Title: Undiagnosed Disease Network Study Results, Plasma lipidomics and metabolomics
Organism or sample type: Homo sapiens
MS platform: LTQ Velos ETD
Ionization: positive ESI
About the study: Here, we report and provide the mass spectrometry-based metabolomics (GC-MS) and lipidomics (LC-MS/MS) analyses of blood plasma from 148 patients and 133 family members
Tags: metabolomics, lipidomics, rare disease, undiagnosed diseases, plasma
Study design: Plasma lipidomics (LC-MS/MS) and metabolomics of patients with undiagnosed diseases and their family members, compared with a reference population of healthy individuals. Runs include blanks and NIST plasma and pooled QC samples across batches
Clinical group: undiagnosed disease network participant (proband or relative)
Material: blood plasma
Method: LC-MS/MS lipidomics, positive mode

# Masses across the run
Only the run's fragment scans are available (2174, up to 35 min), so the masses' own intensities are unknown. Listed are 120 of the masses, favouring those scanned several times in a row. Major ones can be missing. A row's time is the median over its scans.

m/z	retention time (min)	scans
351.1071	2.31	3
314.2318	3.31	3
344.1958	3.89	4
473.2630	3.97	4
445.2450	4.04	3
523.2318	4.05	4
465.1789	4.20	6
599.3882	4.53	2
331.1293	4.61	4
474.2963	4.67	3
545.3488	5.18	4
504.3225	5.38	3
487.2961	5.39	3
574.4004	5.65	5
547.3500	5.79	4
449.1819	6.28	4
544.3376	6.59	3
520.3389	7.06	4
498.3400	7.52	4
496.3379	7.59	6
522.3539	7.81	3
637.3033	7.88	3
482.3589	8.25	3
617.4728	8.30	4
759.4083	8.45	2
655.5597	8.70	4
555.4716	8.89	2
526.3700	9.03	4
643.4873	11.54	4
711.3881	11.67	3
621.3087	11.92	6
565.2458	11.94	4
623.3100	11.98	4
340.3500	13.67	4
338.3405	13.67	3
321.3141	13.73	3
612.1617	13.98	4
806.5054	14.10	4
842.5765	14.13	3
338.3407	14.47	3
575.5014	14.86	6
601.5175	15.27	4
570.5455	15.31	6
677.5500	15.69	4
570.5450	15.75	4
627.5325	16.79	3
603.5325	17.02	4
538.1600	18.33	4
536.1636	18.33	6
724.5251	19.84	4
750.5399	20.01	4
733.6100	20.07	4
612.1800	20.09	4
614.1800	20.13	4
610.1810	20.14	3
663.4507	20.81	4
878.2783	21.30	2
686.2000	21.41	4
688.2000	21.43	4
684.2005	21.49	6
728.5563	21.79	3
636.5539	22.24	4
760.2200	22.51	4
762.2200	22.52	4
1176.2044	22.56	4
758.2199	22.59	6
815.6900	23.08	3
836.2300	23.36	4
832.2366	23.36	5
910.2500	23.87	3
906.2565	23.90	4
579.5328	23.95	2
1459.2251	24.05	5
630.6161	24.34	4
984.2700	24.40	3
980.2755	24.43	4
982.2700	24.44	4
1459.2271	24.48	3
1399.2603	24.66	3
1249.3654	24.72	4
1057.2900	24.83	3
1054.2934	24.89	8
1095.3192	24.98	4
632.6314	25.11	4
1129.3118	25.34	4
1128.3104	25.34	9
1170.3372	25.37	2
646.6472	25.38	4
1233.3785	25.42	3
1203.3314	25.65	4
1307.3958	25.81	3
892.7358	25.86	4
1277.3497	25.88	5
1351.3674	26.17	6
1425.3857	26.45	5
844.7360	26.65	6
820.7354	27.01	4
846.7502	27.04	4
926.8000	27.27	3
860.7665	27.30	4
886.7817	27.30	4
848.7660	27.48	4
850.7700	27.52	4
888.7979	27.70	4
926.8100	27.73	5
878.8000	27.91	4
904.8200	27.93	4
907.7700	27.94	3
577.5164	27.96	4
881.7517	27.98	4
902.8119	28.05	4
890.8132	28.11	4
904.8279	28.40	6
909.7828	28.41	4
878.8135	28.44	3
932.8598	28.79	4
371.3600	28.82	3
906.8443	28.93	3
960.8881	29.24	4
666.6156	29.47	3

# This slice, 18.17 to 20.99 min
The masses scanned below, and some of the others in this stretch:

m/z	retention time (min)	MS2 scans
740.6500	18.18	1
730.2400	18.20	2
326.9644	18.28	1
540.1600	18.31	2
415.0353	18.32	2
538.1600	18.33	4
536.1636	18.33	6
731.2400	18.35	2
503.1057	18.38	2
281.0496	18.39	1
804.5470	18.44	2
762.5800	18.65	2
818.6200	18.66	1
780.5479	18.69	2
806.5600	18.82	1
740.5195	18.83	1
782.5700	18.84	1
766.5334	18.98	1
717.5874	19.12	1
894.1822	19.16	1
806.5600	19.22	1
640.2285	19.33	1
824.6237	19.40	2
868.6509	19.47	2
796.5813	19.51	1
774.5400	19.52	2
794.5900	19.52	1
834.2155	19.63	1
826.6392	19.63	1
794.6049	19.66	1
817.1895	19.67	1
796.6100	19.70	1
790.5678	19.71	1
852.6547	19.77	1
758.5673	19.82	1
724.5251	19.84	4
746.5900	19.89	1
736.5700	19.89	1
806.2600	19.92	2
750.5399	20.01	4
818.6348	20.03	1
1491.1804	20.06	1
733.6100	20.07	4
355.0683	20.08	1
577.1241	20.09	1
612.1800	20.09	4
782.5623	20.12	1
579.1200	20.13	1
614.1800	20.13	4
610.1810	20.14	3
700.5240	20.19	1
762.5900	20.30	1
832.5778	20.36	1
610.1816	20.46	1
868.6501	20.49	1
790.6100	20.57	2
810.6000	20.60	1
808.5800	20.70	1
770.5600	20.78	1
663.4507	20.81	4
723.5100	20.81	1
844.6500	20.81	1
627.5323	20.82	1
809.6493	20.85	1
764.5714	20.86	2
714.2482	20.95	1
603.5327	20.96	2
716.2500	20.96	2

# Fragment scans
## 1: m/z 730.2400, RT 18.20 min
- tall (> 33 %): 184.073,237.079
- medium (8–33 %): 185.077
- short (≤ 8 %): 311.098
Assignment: Ranked ion formulas (unconfirmed): C27H45N3O18P+, score 0.08. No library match.

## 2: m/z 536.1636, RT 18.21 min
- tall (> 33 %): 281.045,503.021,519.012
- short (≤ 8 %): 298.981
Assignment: Likely siloxane background ion. A better scan would help confirm this. Confidence 0.93.

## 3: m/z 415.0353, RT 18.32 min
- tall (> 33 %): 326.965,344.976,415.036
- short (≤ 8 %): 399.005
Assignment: Likely inorganic or metal-containing ion. Confidence 0.80.

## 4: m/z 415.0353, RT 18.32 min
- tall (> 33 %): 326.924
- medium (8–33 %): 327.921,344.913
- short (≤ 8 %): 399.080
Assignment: Likely inorganic or metal-containing ion. Confidence 0.65.

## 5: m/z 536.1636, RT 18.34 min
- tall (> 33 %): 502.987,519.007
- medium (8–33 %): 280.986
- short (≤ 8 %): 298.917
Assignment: Likely siloxane background ion. A better scan would help confirm this. Confidence 0.93.

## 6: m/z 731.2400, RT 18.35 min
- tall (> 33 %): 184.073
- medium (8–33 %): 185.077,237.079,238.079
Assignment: Ranked ion formulas (unconfirmed): C36H40N2NaO13+, score 0.19. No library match.

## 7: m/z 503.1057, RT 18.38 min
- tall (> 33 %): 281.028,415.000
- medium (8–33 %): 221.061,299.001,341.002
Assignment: Likely siloxane background ion. A better scan would help confirm this. Confidence 0.93.

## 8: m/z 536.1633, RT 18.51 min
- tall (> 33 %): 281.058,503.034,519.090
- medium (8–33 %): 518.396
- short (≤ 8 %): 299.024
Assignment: Likely siloxane background ion. A better scan would help confirm this. Confidence 0.93.

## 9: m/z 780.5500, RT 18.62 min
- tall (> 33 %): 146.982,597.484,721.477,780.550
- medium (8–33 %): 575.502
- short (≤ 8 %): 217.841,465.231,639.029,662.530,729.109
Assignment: Likely formula C42H80NO8P ([M+Na]+, ion C42H80NNaO8P+). Confidence 0.81. Class: Glycerophospholipids.
Peak formulas, by exact mass: 146.982 = C2H5NaO4P+; 721.477 = C39H71NaO8P+ (loss of C3H9N); 780.550 = precursor

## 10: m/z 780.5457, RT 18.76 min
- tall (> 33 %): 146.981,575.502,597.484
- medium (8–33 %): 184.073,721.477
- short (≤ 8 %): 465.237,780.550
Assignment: Likely formula C42H80NO8P ([M+Na]+, ion C42H80NNaO8P+). Confidence 0.83. Class: Glycerophospholipids.
Peak formulas, by exact mass: 146.981 = C2H5NaO4P+; 465.237 = C23H39NaO6P+; 721.477 = C39H71NaO8P+ (loss of C3H9N); 780.550 = precursor

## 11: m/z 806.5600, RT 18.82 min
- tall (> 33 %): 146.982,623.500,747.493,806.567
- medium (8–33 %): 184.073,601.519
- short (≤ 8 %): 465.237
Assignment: Likely the lipid PC 36:3 (C44H82NO8P, [M+Na]+). Confidence 0.84.
Peak formulas, by exact mass: 146.982 = C2H5NaO4P+; 601.519 = C39H69O4+; 747.493 = C41H73NaO8P+ (loss of C3H9N); 806.567 = precursor

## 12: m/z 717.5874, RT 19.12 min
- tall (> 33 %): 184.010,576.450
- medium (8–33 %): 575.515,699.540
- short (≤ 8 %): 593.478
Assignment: Ion formula probably C40H82N2O6P+. A better scan would help confirm this.

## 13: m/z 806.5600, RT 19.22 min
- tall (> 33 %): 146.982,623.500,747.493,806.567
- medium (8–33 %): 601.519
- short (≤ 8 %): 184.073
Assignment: Likely the lipid PC 36:3 (C44H82NO8P, [M+Na]+). Confidence 0.84.
Peak formulas, by exact mass: 146.982 = C2H5NaO4P+; 601.519 = C39H69O4+; 747.493 = C41H73NaO8P+ (loss of C3H9N); 806.567 = precursor

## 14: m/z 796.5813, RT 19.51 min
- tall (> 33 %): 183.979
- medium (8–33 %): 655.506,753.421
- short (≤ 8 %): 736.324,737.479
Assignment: Likely formula C45H82NO8P ([M+H]+, ion C45H83NO8P+). Confidence 0.83. Class: Glycerophospholipids. A better scan would help confirm this.
Peak formulas, by exact mass: 655.506 = C38H72O6P+

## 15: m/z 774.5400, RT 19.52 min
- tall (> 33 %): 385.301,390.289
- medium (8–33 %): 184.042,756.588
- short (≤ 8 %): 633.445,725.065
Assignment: Ion formula C45H77NO7P+; adduct and structure open. Confidence 0.90. Class: Glycerophospholipids. A better scan would help confirm this.

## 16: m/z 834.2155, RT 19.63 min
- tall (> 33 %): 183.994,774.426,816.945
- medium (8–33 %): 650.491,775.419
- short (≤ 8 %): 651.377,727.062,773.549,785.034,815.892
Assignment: Likely siloxane background ion. A better scan would help confirm this. Confidence 0.93.

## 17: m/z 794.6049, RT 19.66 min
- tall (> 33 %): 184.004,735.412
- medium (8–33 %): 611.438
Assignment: Ion formula probably C46H85NO7P+. A better scan would help confirm this.

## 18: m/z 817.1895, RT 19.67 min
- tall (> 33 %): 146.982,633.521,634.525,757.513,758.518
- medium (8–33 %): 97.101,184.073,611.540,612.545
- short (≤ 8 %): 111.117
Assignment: Fragments with one fitting formula: 111.117 C8H15+, 97.101 C7H13+. Formula: undetermined. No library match.

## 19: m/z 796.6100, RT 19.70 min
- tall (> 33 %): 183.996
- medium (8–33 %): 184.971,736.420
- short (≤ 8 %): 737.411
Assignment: Ion formula probably C46H85NO7P+. What was isolated is the M+2 isotope of that ion.

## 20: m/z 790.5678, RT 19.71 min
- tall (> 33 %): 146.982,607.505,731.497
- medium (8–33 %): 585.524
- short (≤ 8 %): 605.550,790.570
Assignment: Likely formula C44H82NO7P ([M+Na]+, ion C44H82NNaO7P+). Confidence 0.75. Class: Glycerophospholipids.
Peak formulas, by exact mass: 146.982 = C2H5NaO4P+; 585.524 = C39H69O3+; 605.550 = C39H73O4+; 731.497 = C41H73NaO7P+ (loss of C3H9N); 790.570 = precursor

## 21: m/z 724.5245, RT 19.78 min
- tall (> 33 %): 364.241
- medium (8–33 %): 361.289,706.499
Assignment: Ion formula probably C41H75NO7P+. A better scan would help confirm this. Confidence 0.78.
Peak formulas, by exact mass: 361.289 = C27H37+

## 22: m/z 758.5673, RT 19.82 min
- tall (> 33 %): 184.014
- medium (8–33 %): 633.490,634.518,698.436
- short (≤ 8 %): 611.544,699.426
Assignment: Ion formula probably C42H81NO8P+. A better scan would help confirm this.

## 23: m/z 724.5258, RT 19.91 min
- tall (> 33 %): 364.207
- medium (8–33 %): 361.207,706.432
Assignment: Ion formula C41H75NO7P+; adduct and structure open. A better scan would help confirm this.

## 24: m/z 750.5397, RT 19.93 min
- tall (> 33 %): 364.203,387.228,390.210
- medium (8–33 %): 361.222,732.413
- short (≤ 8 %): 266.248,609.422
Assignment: Tentatively the lipid PE 38:4 (C43H78NO8P, [M+H-H2O]+). Confidence 0.58.
Peak formulas, by exact mass: 364.203 = C20H31NO3P+; 387.228 = C20H36O5P+

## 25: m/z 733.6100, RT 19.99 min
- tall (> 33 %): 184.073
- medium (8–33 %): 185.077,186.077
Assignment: Ion formula probably C41H84N2O6P+. What was isolated is the M+2 isotope of that ion. Confidence 0.68.

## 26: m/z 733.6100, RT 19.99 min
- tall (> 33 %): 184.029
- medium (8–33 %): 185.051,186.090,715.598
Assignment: Ion formula probably C41H84N2O6P+. What was isolated is the M+2 isotope of that ion. Confidence 0.70.

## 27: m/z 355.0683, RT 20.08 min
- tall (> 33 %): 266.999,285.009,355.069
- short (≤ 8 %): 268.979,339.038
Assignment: Likely siloxane background ion. Confidence 0.95.

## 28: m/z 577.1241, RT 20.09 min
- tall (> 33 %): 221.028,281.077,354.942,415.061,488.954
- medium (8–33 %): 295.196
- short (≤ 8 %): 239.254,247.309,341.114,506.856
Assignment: Likely siloxane background ion. A better scan would help confirm this. Confidence 0.93.

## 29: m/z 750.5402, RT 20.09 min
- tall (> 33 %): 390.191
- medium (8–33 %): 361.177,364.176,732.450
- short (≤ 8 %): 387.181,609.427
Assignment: Ion formula C43H77NO7P+; adduct and structure open. A better scan would help confirm this.

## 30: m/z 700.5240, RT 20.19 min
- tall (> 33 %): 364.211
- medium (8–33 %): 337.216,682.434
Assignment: Ion formula C39H75NO7P+; adduct and structure open. A better scan would help confirm this.

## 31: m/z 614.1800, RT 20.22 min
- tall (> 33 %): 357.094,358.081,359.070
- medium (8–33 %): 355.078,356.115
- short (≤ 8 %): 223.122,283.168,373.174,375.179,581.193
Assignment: Ranked ion formulas (unconfirmed): C25H32N3O15+, score 0.09. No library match.

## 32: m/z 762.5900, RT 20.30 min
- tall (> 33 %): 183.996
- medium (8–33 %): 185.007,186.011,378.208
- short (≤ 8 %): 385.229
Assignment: Ion formula probably C42H83NO8P+. What was isolated is the M+2 isotope of that ion.

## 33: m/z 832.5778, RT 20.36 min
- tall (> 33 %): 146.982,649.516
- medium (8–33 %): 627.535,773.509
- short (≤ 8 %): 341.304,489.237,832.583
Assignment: Tentatively the lipid PC 38:4 (C46H84NO8P, [M+Na]+). Confidence 0.50.
Peak formulas, by exact mass: 146.982 = C2H5NaO4P+; 341.304 = C21H41O3+; 489.237 = C25H39NaO6P+; 627.535 = C41H71O4+; 773.509 = C43H75NaO8P+ (loss of C3H9N); 832.583 = precursor

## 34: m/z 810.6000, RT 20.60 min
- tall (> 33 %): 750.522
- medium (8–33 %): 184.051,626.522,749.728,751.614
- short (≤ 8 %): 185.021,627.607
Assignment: Ion formula probably C46H85NO8P+. A better scan would help confirm this.

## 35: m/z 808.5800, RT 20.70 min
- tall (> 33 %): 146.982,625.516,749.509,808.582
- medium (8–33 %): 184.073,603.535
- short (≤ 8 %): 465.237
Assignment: Ion formula probably C44H84NNaO8P+. Confidence 0.64. Class: Glycerophospholipids.
Peak formulas, by exact mass: 146.982 = C2H5NaO4P+; 603.535 = C39H71O4+; 749.509 = C41H75NaO8P+ (loss of C3H9N); 808.582 = precursor

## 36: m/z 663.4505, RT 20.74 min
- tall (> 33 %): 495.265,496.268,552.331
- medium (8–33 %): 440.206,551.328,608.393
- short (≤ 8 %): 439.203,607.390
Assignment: Likely Tris(2,4-di-tert-butylphenyl)phosphate, CC(C)(C)c1ccc(OP(=O)(Oc2ccc(C(C)(C)C)cc2C(C)(C)C)Oc2ccc(C(C)(C)C)cc2C(C)(C)C)c(C(C)(C)C)c1 (C42H63O4P, [M+H]+). Much of the strong signal is not assigned to this ion.

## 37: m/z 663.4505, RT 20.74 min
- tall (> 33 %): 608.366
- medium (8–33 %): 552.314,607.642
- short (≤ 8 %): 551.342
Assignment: Ion formula C42H64O4P+; adduct and structure open. A better scan would help confirm this. Much of the strong signal is not assigned to this ion.

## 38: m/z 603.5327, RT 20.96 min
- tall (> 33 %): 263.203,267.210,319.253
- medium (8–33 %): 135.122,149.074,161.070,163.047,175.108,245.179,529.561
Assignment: Ion formula C39H71O4+; adduct and structure open. A better scan would help confirm this. Much of the strong signal is not assigned to this ion.

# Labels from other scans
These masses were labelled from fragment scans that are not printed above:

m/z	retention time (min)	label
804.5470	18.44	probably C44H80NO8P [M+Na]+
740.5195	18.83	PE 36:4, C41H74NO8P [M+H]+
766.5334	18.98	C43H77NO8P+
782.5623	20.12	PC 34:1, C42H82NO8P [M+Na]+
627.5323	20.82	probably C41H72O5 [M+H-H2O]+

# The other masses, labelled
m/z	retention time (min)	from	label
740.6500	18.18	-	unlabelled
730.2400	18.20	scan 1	unlabelled
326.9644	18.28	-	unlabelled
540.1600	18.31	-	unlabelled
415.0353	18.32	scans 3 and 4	probably an inorganic or metal-containing ion
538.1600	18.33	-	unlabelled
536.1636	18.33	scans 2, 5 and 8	probably a siloxane background ion
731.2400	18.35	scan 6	unlabelled
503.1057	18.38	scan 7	probably a siloxane background ion
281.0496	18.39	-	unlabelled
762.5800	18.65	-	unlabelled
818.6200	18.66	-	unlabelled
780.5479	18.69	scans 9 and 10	probably C42H80NO8P [M+Na]+
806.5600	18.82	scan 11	likely PC 36:3, C44H82NO8P [M+Na]+
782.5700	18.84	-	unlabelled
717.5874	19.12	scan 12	tentatively C40H82N2O6P+
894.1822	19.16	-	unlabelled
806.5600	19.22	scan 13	likely PC 36:3, C44H82NO8P [M+Na]+
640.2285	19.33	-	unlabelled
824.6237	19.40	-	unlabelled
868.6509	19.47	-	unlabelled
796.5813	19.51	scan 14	probably C45H82NO8P [M+H]+
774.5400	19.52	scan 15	probably C45H77NO7P+
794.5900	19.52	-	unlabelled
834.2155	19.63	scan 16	probably a siloxane background ion
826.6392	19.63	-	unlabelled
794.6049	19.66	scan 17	tentatively C46H85NO7P+
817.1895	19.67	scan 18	unlabelled
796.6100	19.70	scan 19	perhaps an isotope peak of C46H85NO7P+
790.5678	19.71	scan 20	probably C44H82NO7P [M+Na]+
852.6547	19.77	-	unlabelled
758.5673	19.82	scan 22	tentatively C42H81NO8P+
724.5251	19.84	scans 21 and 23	tentatively C41H75NO7P+
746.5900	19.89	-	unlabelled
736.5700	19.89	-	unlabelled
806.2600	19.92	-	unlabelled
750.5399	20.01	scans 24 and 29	tentatively PE 38:4, C43H78NO8P [M+H-H2O]+
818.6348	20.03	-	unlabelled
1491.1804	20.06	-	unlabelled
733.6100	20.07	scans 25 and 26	perhaps an isotope peak of C41H84N2O6P+
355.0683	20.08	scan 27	probably a siloxane background ion
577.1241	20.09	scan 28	probably a siloxane background ion
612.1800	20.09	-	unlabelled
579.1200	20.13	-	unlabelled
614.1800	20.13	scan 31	unlabelled
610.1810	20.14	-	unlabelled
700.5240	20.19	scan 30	probably C39H75NO7P+
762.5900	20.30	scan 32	perhaps an isotope peak of C42H83NO8P+
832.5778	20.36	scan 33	tentatively PC 38:4, C46H84NO8P [M+Na]+
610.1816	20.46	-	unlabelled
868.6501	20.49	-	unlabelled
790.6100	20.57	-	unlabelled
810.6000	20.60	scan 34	tentatively C46H85NO8P+
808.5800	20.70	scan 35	tentatively C44H84NNaO8P+
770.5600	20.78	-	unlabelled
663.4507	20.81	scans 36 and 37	likely Tris(2,4-di-tert-butylphenyl)phosphate, C42H63O4P [M+H]+ (the spectrum may be mixed), usually a lab contaminant
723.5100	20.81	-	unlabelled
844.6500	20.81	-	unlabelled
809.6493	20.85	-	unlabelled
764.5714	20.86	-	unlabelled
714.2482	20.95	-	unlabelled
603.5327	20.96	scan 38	probably C39H71O4+ (the spectrum may be mixed)
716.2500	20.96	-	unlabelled